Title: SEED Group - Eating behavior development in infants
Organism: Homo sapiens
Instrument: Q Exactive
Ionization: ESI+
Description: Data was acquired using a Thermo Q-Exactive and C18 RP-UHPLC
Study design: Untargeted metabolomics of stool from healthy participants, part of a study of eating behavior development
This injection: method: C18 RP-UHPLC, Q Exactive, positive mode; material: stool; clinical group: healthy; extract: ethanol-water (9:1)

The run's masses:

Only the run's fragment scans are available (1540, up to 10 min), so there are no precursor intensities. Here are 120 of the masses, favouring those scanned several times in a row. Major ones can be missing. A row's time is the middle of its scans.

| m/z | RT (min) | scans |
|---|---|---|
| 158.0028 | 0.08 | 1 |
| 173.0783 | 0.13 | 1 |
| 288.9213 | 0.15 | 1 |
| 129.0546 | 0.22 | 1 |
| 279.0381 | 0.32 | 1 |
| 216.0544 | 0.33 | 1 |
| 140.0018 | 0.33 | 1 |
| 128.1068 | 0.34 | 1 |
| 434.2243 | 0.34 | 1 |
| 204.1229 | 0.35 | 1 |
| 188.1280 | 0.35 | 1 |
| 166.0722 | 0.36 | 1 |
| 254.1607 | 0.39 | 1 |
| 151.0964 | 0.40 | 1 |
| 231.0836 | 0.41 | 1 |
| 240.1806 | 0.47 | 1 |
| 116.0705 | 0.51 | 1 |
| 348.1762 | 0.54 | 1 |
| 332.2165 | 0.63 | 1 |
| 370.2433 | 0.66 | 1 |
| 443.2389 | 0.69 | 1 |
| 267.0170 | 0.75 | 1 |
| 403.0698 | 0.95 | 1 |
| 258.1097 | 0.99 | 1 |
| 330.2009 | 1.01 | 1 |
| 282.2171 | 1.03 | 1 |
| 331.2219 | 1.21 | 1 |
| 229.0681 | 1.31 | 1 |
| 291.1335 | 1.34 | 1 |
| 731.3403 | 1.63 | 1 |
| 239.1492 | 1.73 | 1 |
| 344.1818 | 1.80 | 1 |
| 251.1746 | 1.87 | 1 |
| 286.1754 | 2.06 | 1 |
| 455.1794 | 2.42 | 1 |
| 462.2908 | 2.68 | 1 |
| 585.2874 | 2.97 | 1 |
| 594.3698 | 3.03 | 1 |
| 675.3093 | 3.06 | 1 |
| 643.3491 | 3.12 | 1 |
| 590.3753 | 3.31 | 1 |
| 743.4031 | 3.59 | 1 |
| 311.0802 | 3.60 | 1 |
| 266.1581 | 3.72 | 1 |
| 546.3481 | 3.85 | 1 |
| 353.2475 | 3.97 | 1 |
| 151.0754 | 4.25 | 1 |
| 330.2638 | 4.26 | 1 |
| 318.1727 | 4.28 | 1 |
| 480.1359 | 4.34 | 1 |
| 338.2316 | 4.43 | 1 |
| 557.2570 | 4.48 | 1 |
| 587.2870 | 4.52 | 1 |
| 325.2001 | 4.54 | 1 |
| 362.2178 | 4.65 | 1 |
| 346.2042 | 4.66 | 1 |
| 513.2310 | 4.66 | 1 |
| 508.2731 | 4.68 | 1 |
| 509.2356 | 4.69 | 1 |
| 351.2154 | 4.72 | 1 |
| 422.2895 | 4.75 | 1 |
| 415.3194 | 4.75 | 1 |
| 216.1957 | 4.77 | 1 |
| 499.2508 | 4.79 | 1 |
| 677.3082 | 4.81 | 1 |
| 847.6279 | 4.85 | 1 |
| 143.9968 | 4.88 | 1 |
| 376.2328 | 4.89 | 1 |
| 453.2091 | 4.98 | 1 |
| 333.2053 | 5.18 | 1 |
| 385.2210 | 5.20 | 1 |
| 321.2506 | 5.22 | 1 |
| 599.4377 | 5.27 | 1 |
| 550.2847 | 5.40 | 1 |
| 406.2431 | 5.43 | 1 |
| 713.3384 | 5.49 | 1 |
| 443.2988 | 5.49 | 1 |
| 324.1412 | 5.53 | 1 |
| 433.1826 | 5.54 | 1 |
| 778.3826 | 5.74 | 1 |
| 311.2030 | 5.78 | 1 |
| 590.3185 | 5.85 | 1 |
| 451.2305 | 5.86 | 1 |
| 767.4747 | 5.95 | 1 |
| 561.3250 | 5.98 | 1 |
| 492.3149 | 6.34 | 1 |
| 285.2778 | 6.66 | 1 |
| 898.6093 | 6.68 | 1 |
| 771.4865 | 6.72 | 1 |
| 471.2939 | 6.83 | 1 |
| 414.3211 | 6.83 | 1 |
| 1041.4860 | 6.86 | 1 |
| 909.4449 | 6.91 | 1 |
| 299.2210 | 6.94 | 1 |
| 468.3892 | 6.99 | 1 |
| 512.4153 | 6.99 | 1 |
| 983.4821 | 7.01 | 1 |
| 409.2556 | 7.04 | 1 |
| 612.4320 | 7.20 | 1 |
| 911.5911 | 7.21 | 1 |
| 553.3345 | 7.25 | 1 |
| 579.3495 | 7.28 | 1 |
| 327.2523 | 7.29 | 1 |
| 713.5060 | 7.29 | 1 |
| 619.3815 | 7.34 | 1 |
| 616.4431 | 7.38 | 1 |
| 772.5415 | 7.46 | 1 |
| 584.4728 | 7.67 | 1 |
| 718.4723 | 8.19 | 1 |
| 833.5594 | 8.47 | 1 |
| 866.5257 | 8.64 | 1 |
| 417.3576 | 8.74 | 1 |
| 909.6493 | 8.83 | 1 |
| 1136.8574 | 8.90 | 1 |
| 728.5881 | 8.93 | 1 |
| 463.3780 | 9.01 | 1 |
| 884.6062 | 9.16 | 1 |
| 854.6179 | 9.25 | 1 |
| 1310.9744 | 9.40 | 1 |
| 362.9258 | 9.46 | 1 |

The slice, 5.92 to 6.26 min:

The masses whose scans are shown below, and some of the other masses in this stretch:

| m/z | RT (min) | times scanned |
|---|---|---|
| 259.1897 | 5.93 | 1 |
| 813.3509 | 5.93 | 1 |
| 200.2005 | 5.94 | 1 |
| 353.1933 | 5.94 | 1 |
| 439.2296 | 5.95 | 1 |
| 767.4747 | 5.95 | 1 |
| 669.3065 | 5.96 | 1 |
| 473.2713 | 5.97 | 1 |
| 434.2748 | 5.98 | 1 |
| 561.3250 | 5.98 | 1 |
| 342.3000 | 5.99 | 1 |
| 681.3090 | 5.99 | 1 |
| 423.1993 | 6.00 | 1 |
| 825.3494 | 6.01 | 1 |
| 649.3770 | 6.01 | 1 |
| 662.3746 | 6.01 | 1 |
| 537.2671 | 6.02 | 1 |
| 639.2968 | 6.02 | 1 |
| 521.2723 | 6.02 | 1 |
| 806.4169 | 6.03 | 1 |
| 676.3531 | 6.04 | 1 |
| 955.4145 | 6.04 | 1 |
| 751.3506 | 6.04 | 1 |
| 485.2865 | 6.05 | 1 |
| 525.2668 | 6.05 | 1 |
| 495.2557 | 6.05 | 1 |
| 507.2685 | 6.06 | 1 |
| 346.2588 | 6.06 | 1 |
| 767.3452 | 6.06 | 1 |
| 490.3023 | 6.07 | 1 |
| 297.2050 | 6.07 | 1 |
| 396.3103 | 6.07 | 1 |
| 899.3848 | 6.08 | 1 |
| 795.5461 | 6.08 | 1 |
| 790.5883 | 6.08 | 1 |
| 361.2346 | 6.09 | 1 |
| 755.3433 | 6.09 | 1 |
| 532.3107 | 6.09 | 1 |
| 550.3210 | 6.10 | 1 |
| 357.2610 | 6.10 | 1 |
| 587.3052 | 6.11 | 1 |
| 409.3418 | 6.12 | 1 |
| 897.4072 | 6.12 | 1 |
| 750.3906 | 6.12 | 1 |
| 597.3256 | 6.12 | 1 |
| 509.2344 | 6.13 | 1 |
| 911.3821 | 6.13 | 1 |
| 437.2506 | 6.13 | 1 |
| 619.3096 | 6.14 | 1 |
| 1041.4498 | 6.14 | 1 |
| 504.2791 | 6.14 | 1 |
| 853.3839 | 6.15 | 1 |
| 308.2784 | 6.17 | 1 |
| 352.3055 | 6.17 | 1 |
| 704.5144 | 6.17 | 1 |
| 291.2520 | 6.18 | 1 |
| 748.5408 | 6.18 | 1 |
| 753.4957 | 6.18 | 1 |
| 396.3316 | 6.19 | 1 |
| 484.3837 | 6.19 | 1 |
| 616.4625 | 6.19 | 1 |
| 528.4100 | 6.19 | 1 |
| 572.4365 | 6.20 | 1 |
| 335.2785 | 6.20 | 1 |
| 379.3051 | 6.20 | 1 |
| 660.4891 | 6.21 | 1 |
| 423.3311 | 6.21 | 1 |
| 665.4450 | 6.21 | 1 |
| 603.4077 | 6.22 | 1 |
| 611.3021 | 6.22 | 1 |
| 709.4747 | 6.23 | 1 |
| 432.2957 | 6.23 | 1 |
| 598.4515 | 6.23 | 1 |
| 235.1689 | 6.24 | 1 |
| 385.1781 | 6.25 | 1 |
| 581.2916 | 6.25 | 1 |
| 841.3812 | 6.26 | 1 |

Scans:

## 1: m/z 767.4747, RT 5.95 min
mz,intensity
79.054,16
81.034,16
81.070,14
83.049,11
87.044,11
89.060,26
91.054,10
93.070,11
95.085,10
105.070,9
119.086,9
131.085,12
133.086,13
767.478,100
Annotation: Ion formula probably C36H72NaO15+. This ion alone may not settle the call.
Peak assignments: 767.478 C36H72NaO15+ (precursor); 131.085 C10H11+; 119.086 C9H11+; 105.070 C8H9+; 95.085 C7H11+; 93.070 C7H9+; 91.054 C7H7+; 89.060 C4H9O2+; 87.044 C4H7O2+; 83.049 C5H7O+; 81.070 C6H9+; 81.034 C5H5O+; 79.054 C6H7+

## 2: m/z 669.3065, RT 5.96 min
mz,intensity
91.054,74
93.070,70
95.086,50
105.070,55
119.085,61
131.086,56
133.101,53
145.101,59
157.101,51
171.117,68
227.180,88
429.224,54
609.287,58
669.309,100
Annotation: Candidate ion formulas, none certain: C40H45O9+, score 0.21; C28H49N2O16+, score 0.20. Neutral losses: C2H4O2 to 609.287. Small ions: 171.117 C13H15+, 157.101 C12H13+, 145.101 C11H13+, 131.086 C10H11+, 119.085 C9H11+, 105.070 C8H9+, 95.086 C7H11+, 93.070 C7H9+, 91.054 C7H7+.

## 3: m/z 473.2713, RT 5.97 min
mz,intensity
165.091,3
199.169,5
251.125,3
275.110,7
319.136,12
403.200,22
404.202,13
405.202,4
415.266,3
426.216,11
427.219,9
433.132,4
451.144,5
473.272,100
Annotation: Ion formula probably C22H42NaO9+. A better scan would help confirm this.

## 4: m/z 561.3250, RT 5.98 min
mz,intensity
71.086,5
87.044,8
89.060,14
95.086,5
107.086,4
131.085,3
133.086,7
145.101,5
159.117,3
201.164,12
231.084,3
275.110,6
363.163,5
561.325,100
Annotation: Likely formula C26H50O11 ([M+Na]+, ion C26H50NaO11+).
Candidates for C26H50O11 [M+Na]+, with the chance of each: CCCCCCCCCC(=O)OCCOCCOCCOCCOCCOCCOCCOCC(=O)O 0.49; not listed 0.51
Peak assignments: 561.325 C26H50NaO11+ (precursor); 275.110 C10H20NaO7+; 231.084 C8H16NaO6+; 201.164 C15H21+; 159.117 C12H15+; 145.101 C11H13+; 131.085 C10H11+; 107.086 C8H11+; 95.086 C7H11+; 89.060 C4H9O2+; 87.044 C4H7O2+; 71.086 C5H11+

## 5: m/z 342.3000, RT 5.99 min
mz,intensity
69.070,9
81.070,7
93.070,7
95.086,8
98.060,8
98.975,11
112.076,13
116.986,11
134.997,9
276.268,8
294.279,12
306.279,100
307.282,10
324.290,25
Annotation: Likely formula C20H39NO3 ([M+H]+, ion C20H40NO3+).
Peak assignments: 324.290 C20H38NO2+ loss of H2O; 306.279 C20H36NO+ loss of 2 H2O; 294.279 C19H36NO+ loss of CH4O2; 276.268 C19H34N+; 112.076 C6H10NO+; 98.060 C5H8NO+; 95.086 C7H11+; 93.070 C7H9+; 81.070 C6H9+; 69.070 C5H9+

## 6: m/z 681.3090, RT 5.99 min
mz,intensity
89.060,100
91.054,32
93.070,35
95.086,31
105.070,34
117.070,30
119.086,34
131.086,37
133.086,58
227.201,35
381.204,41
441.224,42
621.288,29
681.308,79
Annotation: Candidate ion formulas, none certain: C32H50NaO14+, score 0.20. Neutral losses: C2H4O2 to 621.288. Small ions: 131.086 C10H11+, 119.086 C9H11+, 117.070 C9H9+, 105.070 C8H9+, 95.086 C7H11+, 93.070 C7H9+, 91.054 C7H7+, 89.060 C4H9O2+.

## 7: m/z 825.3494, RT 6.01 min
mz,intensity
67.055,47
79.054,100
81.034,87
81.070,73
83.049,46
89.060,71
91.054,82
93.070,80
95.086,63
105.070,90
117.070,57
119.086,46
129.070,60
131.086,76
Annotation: Small ions: 131.086 C10H11+, 129.070 C10H9+, 119.086 C9H11+, 117.070 C9H9+, 105.070 C8H9+, 95.086 C7H11+, 93.070 C7H9+, 91.054 C7H7+, 89.060 C4H9O2+, 83.049 C5H7O+, 81.070 C6H9+, 81.034 C5H5O+, 79.054 C6H7+, 67.055 C5H7+.

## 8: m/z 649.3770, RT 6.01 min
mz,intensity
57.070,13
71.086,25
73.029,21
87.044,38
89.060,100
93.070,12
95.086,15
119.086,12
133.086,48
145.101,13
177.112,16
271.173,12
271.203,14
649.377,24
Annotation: [M+Na]+ of C30H58O13; best candidate, uncertain: CCCCCCCCCC(=O)OCCOCCOCCOCCOCCOCCOCCOCCOCCOCC(=O)O. A better scan would help confirm this.
Candidates for C30H58O13 [M+Na]+, with the chance of each: CCCCCCCCCC(=O)OCCOCCOCCOCCOCCOCCOCCOCCOCCOCC(=O)O 0.61; not listed 0.39
Peak assignments: 649.377 C30H58NaO13+ (precursor); 177.112 C8H17O4+; 145.101 C11H13+; 119.086 C9H11+; 95.086 C7H11+; 93.070 C7H9+; 89.060 C4H9O2+; 87.044 C4H7O2+; 73.029 C3H5O2+; 71.086 C5H11+; 57.070 C4H9+

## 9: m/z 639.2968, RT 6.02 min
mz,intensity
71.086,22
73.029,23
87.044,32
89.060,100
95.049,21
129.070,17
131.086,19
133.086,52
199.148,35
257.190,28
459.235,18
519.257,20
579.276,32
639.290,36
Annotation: Candidate ion formulas, none certain: C27H47N2O15+, score 0.14. Neutral losses: C2H4O2 to 579.276, C6H12O6 to 459.235. Small ions: 131.086 C10H11+, 129.070 C10H9+, 89.060 C4H9O2+, 87.044 C4H7O2+, 73.029 C3H5O2+, 71.086 C5H11+.

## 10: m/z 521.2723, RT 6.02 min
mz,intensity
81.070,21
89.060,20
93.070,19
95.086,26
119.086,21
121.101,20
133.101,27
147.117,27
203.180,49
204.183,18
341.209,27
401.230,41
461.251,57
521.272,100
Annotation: Ion formula probably C26H42NaO9+.
Peak assignments: 521.272 C26H42NaO9+ (precursor); 461.251 C24H38NaO7+ loss of C2H4O2; 341.209 C20H30NaO3+ loss of C6H12O6; 203.180 C15H23+; 147.117 C11H15+; 119.086 C9H11+; 95.086 C7H11+; 93.070 C7H9+; 89.060 C4H9O2+; 81.070 C6H9+

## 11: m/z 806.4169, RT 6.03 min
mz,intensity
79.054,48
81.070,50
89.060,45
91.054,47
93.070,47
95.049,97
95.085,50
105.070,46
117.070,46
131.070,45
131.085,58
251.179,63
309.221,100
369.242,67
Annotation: Small ions: 131.085 C10H11+, 131.070 C6H11O3+, 117.070 C9H9+, 105.070 C8H9+, 95.085 C7H11+, 93.070 C7H9+, 91.054 C7H7+, 89.060 C4H9O2+, 81.070 C6H9+, 79.054 C6H7+.

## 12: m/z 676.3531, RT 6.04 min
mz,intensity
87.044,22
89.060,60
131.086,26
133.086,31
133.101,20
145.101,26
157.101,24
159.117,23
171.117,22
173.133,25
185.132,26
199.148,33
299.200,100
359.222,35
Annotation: Candidate ion formulas, none certain: C32H54NO14+, score 0.61. The first would be C32H50O14 as [M+NH4]+. Under C32H54NO14+: assigned ions: 359.222 C22H31O4+, 299.200 C20H27O2+, 199.148 C15H19+, 185.132 C14H17+, 173.133 C13H17+, 171.117 C13H15+, 159.117 C12H15+, 157.101 C12H13+, 145.101 C11H13+, 131.086 C10H11+, 89.060 C4H9O2+, 87.044 C4H7O2+.

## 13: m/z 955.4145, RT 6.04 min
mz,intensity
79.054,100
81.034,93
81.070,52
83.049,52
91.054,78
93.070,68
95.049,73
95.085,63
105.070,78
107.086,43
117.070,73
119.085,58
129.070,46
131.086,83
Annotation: Small ions: 131.086 C10H11+, 129.070 C10H9+, 119.085 C9H11+, 117.070 C9H9+, 107.086 C8H11+, 105.070 C8H9+, 95.085 C7H11+, 93.070 C7H9+, 91.054 C7H7+, 81.070 C6H9+, 79.054 C6H7+.

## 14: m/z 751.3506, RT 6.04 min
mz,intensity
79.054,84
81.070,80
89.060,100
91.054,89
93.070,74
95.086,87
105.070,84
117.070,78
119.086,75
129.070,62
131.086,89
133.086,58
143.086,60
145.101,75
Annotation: Candidate ion formulas, none certain: C38H55O15+, score 0.23. Small ions: 145.101 C11H13+, 143.086 C11H11+, 131.086 C10H11+, 129.070 C10H9+, 119.086 C9H11+, 117.070 C9H9+, 105.070 C8H9+, 95.086 C7H11+, 93.070 C7H9+, 91.054 C7H7+, 89.060 C4H9O2+, 81.070 C6H9+, 79.054 C6H7+.

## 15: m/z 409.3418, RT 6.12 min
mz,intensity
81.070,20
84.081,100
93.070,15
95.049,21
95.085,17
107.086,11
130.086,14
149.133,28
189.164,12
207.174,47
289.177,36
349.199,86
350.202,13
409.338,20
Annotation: Tentatively the lipid FA 18:2 amide of lysine (C24H44N2O3, [M+H]+).
Peak assignments: 409.338 C24H45N2O3+ (precursor); 207.174 C14H23O+; 189.164 C14H21+; 149.133 C11H17+; 130.086 C6H12NO2+; 107.086 C8H11+; 95.085 C7H11+; 95.049 C6H7O+; 93.070 C7H9+; 84.081 C5H10N+; 81.070 C6H9+

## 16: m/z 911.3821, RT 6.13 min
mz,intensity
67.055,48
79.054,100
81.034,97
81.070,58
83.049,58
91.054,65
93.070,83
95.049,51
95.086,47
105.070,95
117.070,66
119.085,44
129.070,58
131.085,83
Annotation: Small ions: 131.085 C10H11+, 129.070 C10H9+, 119.085 C9H11+, 117.070 C9H9+, 105.070 C8H9+, 95.086 C7H11+, 93.070 C7H9+, 91.054 C7H7+, 83.049 C5H7O+, 81.070 C6H9+, 81.034 C5H5O+, 79.054 C6H7+, 67.055 C5H7+.

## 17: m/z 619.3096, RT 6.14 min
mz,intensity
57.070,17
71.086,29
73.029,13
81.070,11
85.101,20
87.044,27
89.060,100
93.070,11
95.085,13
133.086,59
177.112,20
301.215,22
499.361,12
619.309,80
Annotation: Candidate ion formulas, none certain: C33H47O11+, score 0.56. The first would be C33H46O11 as [M+H]+. Under C33H47O11+: fragments: 301.215 C20H29O2+, 177.112 C8H17O4+, 95.085 C7H11+, 93.070 C7H9+, 89.060 C4H9O2+, 87.044 C4H7O2+, 85.101 C6H13+, 81.070 C6H9+, 73.029 C3H5O2+, 71.086 C5H11+, 57.070 C4H9+.

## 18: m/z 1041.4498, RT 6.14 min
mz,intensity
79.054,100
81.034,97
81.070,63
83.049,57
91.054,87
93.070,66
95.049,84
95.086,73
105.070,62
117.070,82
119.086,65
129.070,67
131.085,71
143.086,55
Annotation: Small ions: 143.086 C11H11+, 131.085 C10H11+, 129.070 C10H9+, 119.086 C9H11+, 117.070 C9H9+, 105.070 C8H9+, 95.086 C7H11+, 93.070 C7H9+, 91.054 C7H7+, 83.049 C5H7O+, 81.070 C6H9+, 79.054 C6H7+.

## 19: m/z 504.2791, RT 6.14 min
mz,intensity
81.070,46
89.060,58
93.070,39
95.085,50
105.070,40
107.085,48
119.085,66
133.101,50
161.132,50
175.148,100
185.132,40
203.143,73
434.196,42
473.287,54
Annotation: Ion formula probably C24H42NO10+. This ion alone may not settle the call.
Peak assignments: 203.143 C14H19O+; 185.132 C14H17+; 175.148 C13H19+; 161.132 C12H17+; 119.085 C9H11+; 107.085 C8H11+; 105.070 C8H9+; 95.085 C7H11+; 93.070 C7H9+; 89.060 C4H9O2+; 81.070 C6H9+

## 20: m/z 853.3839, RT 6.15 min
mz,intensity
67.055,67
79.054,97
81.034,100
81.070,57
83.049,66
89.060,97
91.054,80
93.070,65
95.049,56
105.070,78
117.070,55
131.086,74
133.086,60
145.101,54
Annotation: Small ions: 145.101 C11H13+, 131.086 C10H11+, 117.070 C9H9+, 105.070 C8H9+, 93.070 C7H9+, 91.054 C7H7+, 89.060 C4H9O2+, 83.049 C5H7O+, 81.070 C6H9+, 79.054 C6H7+, 67.055 C5H7+.

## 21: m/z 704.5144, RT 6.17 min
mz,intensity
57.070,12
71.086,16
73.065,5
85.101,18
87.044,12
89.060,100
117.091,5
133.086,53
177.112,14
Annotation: Tentatively CCCCCCCCCCOCCOCCOCCOCCOCCOCCOCCOCCOCCOCCOCCOCCO or a related isomer (C34H70O13, [M+NH4]+).
Peak assignments: 177.112 C8H17O4+; 117.091 C6H13O2+; 89.060 C4H9O2+; 87.044 C4H7O2+; 85.101 C6H13+; 73.065 C4H9O+; 71.086 C5H11+; 57.070 C4H9+

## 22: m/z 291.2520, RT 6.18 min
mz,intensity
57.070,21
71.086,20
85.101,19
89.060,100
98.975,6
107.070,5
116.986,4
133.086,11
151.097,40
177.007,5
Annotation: Tentatively 2-[2-(2-decoxyethoxy)ethoxy]ethanol, CCCCCCCCCCOCCOCCOCCO or a related isomer (C16H34O4, [M+H]+). Class: Organooxygen compounds.
Peak assignments: 151.097 C6H15O4+ loss of C10H20; 107.070 C4H11O3+ loss of C12H24O; 85.101 C6H13+; 71.086 C5H11+; 57.070 C4H9+

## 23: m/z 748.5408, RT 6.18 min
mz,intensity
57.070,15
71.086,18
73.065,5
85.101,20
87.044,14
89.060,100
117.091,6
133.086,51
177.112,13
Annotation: Tentatively CCCCCCCCCCOCCOCCOCCOCCOCCOCCOCCOCCOCCOCCOCCOCCOCCO or a related isomer (C36H74O14, [M+NH4]+).
Peak assignments: 177.112 C8H17O4+; 117.091 C6H13O2+; 89.060 C4H9O2+; 87.044 C4H7O2+; 85.101 C6H13+; 73.065 C4H9O+; 71.086 C5H11+; 57.070 C4H9+

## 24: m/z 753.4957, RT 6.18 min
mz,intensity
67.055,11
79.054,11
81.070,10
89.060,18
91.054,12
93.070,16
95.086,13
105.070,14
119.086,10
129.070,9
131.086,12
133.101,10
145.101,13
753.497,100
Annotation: Elutes with scan 23, and together they fit one molecule, C36H74O14, as [M+NH4]+ there and [M+Na]+ here. So this ion is probably C36H74NaO14+.
Peak assignments: 753.497 C36H74NaO14+ (precursor); 145.101 C11H13+; 131.086 C10H11+; 129.070 C10H9+; 119.086 C9H11+; 105.070 C8H9+; 95.086 C7H11+; 93.070 C7H9+; 91.054 C7H7+; 89.060 C4H9O2+; 81.070 C6H9+; 79.054 C6H7+; 67.055 C5H7+

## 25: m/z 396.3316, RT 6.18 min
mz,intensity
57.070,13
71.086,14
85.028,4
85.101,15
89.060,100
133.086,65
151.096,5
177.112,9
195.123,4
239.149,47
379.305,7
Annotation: Tentatively 2-[2-[2-[2-(2-decoxyethoxy)ethoxy]ethoxy]ethoxy]ethanol, CCCCCCCCCCOCCOCCOCCOCCOCCO or a related isomer (C20H42O6, [M+NH4]+).
Peak assignments: 379.305 C20H43O6+ loss of NH3; 239.149 C10H23O6+ loss of C10H23N; 195.123 C8H19O5+; 177.112 C8H17O4+; 151.096 C6H15O4+; 89.060 C4H9O2+; 85.101 C6H13+; 85.028 C4H5O2+; 71.086 C5H11+; 57.070 C4H9+

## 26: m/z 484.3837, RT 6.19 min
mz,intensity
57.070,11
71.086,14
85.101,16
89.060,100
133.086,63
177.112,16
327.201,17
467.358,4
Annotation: Tentatively CCCCCCCCCCOCCOCCOCCOCCOCCOCCOCCO or a related isomer (C24H50O8, [M+NH4]+).
Peak assignments: 467.358 C24H51O8+ loss of NH3; 327.201 C14H31O8+ loss of C10H23N; 177.112 C8H17O4+; 89.060 C4H9O2+; 85.101 C6H13+; 71.086 C5H11+; 57.070 C4H9+

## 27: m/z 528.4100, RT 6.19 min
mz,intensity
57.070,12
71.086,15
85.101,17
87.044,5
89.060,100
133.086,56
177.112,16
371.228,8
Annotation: [M+NH4]+ of C26H54O9; probably CCCCCCCCCCOCCOCCOCCOCCOCCOCCOCCOCCO or a near isomer.
Peak assignments: 371.228 C16H35O9+ loss of C10H23N; 177.112 C8H17O4+; 89.060 C4H9O2+; 87.044 C4H7O2+; 85.101 C6H13+; 71.086 C5H11+; 57.070 C4H9+

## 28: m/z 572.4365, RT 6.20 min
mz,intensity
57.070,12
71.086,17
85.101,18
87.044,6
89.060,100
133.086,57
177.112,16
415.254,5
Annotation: Tentatively CCCCCCCCCCOCCOCCOCCOCCOCCOCCOCCOCCOCCO or a related isomer (C28H58O10, [M+NH4]+). Class: Organooxygen compounds.
Peak assignments: 415.254 C18H39O10+ loss of C10H23N; 177.112 C8H17O4+; 89.060 C4H9O2+; 87.044 C4H7O2+; 85.101 C6H13+; 71.086 C5H11+; 57.070 C4H9+

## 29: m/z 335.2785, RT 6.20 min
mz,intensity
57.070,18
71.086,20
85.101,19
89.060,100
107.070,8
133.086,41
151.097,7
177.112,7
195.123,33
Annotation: Tentatively 2-[2-[2-(2-decoxyethoxy)ethoxy]ethoxy]ethanol, CCCCCCCCCCOCCOCCOCCOCCO or a related isomer (C18H38O5, [M+H]+).
Peak assignments: 195.123 C8H19O5+ loss of C10H20; 151.097 C6H15O4+ loss of C12H24O; 107.070 C4H11O3+; 85.101 C6H13+; 71.086 C5H11+; 57.070 C4H9+

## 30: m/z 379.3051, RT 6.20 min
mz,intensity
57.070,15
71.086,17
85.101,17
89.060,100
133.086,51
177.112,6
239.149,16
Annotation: Appears at about the same time as scan 25, and together they fit one molecule, C20H42O6, as [M+NH4]+ there and [M+H]+ here. Tentatively 2-[2-[2-[2-(2-decoxyethoxy)ethoxy]ethoxy]ethoxy]ethanol, CCCCCCCCCCOCCOCCOCCOCCOCCO or a related isomer (C20H42O6, [M+H]+). Class: Organooxygen compounds.
Peak assignments: 239.149 C10H23O6+ loss of C10H20; 177.112 C8H17O4+; 89.060 C4H9O2+; 85.101 C6H13+; 71.086 C5H11+; 57.070 C4H9+

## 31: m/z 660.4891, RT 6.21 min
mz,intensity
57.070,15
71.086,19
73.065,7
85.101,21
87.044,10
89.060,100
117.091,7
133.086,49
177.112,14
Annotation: Tentatively CCCCCCCCCCOCCOCCOCCOCCOCCOCCOCCOCCOCCOCCOCCO or a related isomer (C32H66O12, [M+NH4]+).
Peak assignments: 177.112 C8H17O4+; 117.091 C6H13O2+; 89.060 C4H9O2+; 87.044 C4H7O2+; 85.101 C6H13+; 73.065 C4H9O+; 71.086 C5H11+; 57.070 C4H9+

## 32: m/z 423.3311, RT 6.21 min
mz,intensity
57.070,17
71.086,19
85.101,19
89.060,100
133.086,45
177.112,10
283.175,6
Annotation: Tentatively CCCCCCCCCCOCCOCCOCCOCCOCCOCCO or a related isomer (C22H46O7, [M+H]+). Class: Organooxygen compounds.
Peak assignments: 283.175 C12H27O7+ loss of C10H20; 177.112 C8H17O4+; 89.060 C4H9O2+; 85.101 C6H13+; 71.086 C5H11+; 57.070 C4H9+

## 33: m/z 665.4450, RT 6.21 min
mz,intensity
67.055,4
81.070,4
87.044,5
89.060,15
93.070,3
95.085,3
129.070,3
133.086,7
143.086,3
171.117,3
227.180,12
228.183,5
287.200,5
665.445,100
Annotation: Appears at about the same time as scan 31, and the two masses fit one molecule, C32H66O12, as [M+NH4]+ there and [M+Na]+ here. Tentatively CCCCCCCCCCOCCOCCOCCOCCOCCOCCOCCOCCOCCOCCOCCO or a related isomer (C32H66O12, [M+Na]+). This ion alone may not settle the call.
Peak assignments: 665.445 C32H66NaO12+ (precursor); 287.200 C19H27O2+; 227.180 C17H23+; 171.117 C13H15+; 143.086 C11H11+; 129.070 C10H9+; 95.085 C7H11+; 93.070 C7H9+; 89.060 C4H9O2+; 87.044 C4H7O2+; 81.070 C6H9+; 67.055 C5H7+

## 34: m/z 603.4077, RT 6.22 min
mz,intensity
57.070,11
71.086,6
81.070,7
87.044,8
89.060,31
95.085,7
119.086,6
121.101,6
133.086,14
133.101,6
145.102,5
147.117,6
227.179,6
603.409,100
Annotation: Ion formula probably C32H59O10+. This ion alone may not settle the call.
Peak assignments: 603.409 C32H59O10+ (precursor); 227.179 C17H23+; 147.117 C11H15+; 145.102 C11H13+; 119.086 C9H11+; 95.085 C7H11+; 89.060 C4H9O2+; 87.044 C4H7O2+; 81.070 C6H9+; 71.086 C5H11+; 57.070 C4H9+

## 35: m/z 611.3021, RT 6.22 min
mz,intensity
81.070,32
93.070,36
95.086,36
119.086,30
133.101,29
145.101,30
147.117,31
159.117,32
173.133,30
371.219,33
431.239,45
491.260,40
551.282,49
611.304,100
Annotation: Candidate ion formulas, none certain: C26H47N2O14+, score 0.09. Neutral losses: C2H4O2 to 551.282, C6H12O6 to 431.239. Small ions: 173.133 C13H17+, 159.117 C12H15+, 147.117 C11H15+, 145.101 C11H13+, 119.086 C9H11+, 95.086 C7H11+, 93.070 C7H9+, 81.070 C6H9+.

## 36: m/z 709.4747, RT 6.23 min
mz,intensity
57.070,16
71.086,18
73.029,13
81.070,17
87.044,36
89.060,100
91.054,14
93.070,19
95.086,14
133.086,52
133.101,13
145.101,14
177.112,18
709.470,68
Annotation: Appears at about the same time as scan 21, and the two masses fit one molecule, C34H70O13, as [M+NH4]+ there and [M+Na]+ here. That would make the ion C34H70NaO13+.
Peak assignments: 709.470 C34H70NaO13+ (precursor); 177.112 C8H17O4+; 145.101 C11H13+; 95.086 C7H11+; 93.070 C7H9+; 91.054 C7H7+; 89.060 C4H9O2+; 87.044 C4H7O2+; 81.070 C6H9+; 73.029 C3H5O2+; 71.086 C5H11+; 57.070 C4H9+

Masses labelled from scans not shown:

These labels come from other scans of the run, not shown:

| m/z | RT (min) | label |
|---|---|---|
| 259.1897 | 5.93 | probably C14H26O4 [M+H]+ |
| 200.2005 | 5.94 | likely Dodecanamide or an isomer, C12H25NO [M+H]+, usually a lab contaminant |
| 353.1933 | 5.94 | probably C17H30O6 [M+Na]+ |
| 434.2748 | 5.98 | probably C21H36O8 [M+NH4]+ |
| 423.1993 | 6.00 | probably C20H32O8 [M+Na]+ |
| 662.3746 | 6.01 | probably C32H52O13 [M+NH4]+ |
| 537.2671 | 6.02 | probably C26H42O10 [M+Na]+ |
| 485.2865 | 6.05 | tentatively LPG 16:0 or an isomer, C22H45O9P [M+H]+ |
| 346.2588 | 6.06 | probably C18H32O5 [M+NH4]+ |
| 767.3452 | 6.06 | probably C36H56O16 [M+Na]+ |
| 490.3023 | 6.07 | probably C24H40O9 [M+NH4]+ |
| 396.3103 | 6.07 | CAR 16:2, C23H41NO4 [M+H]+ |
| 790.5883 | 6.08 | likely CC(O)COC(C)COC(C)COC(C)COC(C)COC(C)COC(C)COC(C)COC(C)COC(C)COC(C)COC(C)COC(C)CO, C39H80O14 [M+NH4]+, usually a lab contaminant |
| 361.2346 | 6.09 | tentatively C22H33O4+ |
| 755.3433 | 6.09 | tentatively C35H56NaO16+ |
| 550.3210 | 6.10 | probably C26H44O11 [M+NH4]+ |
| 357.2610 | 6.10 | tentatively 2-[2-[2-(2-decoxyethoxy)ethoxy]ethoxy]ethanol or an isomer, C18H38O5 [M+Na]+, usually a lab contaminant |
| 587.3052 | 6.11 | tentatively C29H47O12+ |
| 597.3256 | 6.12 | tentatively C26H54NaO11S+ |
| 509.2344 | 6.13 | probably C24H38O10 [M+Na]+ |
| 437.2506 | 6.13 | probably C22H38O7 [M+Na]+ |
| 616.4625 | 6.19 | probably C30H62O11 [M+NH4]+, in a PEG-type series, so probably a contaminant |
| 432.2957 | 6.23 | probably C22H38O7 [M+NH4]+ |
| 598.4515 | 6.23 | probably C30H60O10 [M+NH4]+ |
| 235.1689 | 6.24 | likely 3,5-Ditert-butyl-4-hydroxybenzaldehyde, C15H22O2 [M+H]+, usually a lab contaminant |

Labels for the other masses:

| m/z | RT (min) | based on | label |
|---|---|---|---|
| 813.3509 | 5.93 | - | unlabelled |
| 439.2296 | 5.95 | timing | probably [M+Na]+ of the molecule that gives 434.2748 (C21H36O8) |
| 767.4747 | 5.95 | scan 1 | tentatively C36H72NaO15+ |
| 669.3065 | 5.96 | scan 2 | unlabelled |
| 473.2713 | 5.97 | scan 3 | tentatively C22H42NaO9+ |
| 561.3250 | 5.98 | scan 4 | probably C26H50O11 [M+Na]+ |
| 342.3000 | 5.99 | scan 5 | probably C20H39NO3 [M+H]+ |
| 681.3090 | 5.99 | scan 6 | unlabelled |
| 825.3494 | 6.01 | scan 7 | unlabelled |
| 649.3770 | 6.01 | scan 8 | tentatively CCCCCCCCCC(=O)OCCOCCOCCOCCOCCOCCOCCOCCOCCOCC(=O)O, C30H58O13 [M+Na]+, usually a lab contaminant |
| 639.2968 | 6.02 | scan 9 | unlabelled |
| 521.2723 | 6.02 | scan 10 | tentatively C26H42NaO9+ |
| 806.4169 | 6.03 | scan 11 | unlabelled |
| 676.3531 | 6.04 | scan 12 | unlabelled |
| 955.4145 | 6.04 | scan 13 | unlabelled |
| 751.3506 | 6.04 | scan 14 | unlabelled |
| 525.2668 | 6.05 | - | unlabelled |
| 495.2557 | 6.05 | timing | probably [M+Na]+ of the molecule that gives 490.3023 (C24H40O9) |
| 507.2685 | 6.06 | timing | probably [M+Na]+ of the molecule that gives 485.2865 (tentatively LPG 16:0 or an isomer) |
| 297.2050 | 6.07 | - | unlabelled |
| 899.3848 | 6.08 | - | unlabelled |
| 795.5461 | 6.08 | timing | probably [M+Na]+ of the molecule that gives 790.5883 (C39H80O14), usually a lab contaminant |
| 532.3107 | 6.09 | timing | probably [M+NH4]+ of the molecule that gives 537.2671 (C26H42O10) |
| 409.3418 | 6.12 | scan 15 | tentatively FA 18:2 amide of lysine, C24H44N2O3 [M+H]+ |
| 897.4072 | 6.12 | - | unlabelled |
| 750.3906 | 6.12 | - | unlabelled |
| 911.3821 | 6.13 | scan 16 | unlabelled |
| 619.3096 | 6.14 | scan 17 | unlabelled |
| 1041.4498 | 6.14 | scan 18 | unlabelled |
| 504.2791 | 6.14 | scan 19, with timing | probably [M+NH4]+ of the molecule that gives 509.2344 (C24H38O10) |
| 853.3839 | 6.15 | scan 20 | unlabelled |
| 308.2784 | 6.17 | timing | probably [M+NH4]+ of the molecule that gives 291.2520 (tentatively 2-[2-(2-decoxyethoxy)ethoxy]ethanol or an isomer), usually a lab contaminant |
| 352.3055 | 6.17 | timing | probably [M+NH4]+ of the molecule that gives 335.2785 (C18H38O5), usually a lab contaminant |
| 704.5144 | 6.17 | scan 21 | tentatively CCCCCCCCCCOCCOCCOCCOCCOCCOCCOCCOCCOCCOCCOCCOCCO or an isomer, C34H70O13 [M+NH4]+, usually a lab contaminant |
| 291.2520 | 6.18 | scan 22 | tentatively 2-[2-(2-decoxyethoxy)ethoxy]ethanol or an isomer, C16H34O4 [M+H]+, usually a lab contaminant |
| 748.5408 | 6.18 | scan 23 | tentatively CCCCCCCCCCOCCOCCOCCOCCOCCOCCOCCOCCOCCOCCOCCOCCOCCO or an isomer, C36H74O14 [M+NH4]+, usually a lab contaminant |
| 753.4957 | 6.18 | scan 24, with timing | probably [M+Na]+ of the molecule that gives 748.5408 (C36H74O14), usually a lab contaminant |
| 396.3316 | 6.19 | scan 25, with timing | probably [M+NH4]+ of the molecule that gives 379.3051 (C20H42O6), usually a lab contaminant |
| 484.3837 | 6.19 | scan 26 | tentatively CCCCCCCCCCOCCOCCOCCOCCOCCOCCOCCO or an isomer, C24H50O8 [M+NH4]+, usually a lab contaminant |
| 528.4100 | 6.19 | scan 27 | likely CCCCCCCCCCOCCOCCOCCOCCOCCOCCOCCOCCO or an isomer, C26H54O9 [M+NH4]+, usually a lab contaminant |
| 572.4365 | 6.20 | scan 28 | tentatively CCCCCCCCCCOCCOCCOCCOCCOCCOCCOCCOCCOCCO or an isomer, C28H58O10 [M+NH4]+, usually a lab contaminant |
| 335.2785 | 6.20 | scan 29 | tentatively 2-[2-[2-(2-decoxyethoxy)ethoxy]ethoxy]ethanol or an isomer, C18H38O5 [M+H]+, usually a lab contaminant |
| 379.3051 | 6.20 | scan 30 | tentatively 2-[2-[2-[2-(2-decoxyethoxy)ethoxy]ethoxy]ethoxy]ethanol or an isomer, C20H42O6 [M+H]+, usually a lab contaminant |
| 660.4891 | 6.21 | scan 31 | tentatively CCCCCCCCCCOCCOCCOCCOCCOCCOCCOCCOCCOCCOCCOCCO or an isomer, C32H66O12 [M+NH4]+, usually a lab contaminant |
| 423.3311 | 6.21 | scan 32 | tentatively CCCCCCCCCCOCCOCCOCCOCCOCCOCCO or an isomer, C22H46O7 [M+H]+, usually a lab contaminant |
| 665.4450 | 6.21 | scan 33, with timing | probably [M+Na]+ of the molecule that gives 660.4891 (tentatively CCCCCCCCCCOCCOCCOCCOCCOCCOCCOCCOCCOCCOCCOCCO or an isomer), usually a lab contaminant |
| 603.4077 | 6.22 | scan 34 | tentatively C32H59O10+ |
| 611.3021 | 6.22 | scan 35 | unlabelled |
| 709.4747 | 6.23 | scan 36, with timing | probably [M+Na]+ of the molecule that gives 704.5144 (C34H70O13), usually a lab contaminant |
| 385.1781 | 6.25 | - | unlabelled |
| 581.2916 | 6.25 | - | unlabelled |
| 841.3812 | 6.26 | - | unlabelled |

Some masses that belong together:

- At 5.98 min, 2 masses probably come from one molecule, C21H36O8: 434.2748 [M+NH4]+ and 439.2296 [M+Na]+.
- At 6.02 min, 2 masses probably come from one molecule, C26H42O10: 537.2671 [M+Na]+ and 532.3107 [M+NH4]+.
- At 6.05 min, 2 masses probably come from one molecule, tentatively LPG 16:0 or an isomer (C22H45O9P): 485.2865 [M+H]+ and 507.2685 [M+Na]+.
- At 6.07 min, 2 masses probably come from one molecule, C24H40O9: 490.3023 [M+NH4]+ and 495.2557 [M+Na]+.
- At 6.08 min, 2 masses probably come from one molecule, likely CC(O)COC(C)COC(C)COC(C)COC(C)COC(C)COC(C)COC(C)COC(C)COC(C)COC(C)COC(C)COC(C)CO (C39H80O14), usually a lab contaminant: 790.5883 [M+NH4]+ and 795.5461 [M+Na]+.
- At 6.13 min, 2 masses probably come from one molecule, C24H38O10: 509.2344 [M+Na]+ and 504.2791 [M+NH4]+.
- At 6.17 min, 2 masses probably come from one molecule, tentatively CCCCCCCCCCOCCOCCOCCOCCOCCOCCOCCOCCOCCOCCOCCOCCO or an isomer (C34H70O13), usually a lab contaminant: 704.5144 [M+NH4]+ and 709.4747 [M+Na]+.
- At 6.18 min, 2 masses probably come from one molecule, tentatively 2-[2-(2-decoxyethoxy)ethoxy]ethanol or an isomer (C16H34O4), usually a lab contaminant: 291.2520 [M+H]+ and 308.2784 [M+NH4]+.
- At 6.18 min, 2 masses probably come from one molecule, tentatively CCCCCCCCCCOCCOCCOCCOCCOCCOCCOCCOCCOCCOCCOCCOCCOCCO or an isomer (C36H74O14), usually a lab contaminant: 748.5408 [M+NH4]+ and 753.4957 [M+Na]+.
- At 6.20 min, 2 masses probably come from one molecule, tentatively 2-[2-[2-(2-decoxyethoxy)ethoxy]ethoxy]ethanol or an isomer (C18H38O5), usually a lab contaminant: 335.2785 [M+H]+ and 352.3055 [M+NH4]+.
- At 6.20 min, 2 masses probably come from one molecule, tentatively 2-[2-[2-[2-(2-decoxyethoxy)ethoxy]ethoxy]ethoxy]ethanol or an isomer (C20H42O6), usually a lab contaminant: 379.3051 [M+H]+ and 396.3316 [M+NH4]+.
- At 6.21 min, 2 masses probably come from one molecule, tentatively CCCCCCCCCCOCCOCCOCCOCCOCCOCCOCCOCCOCCOCCOCCO or an isomer (C32H66O12), usually a lab contaminant: 660.4891 [M+NH4]+ and 665.4450 [M+Na]+.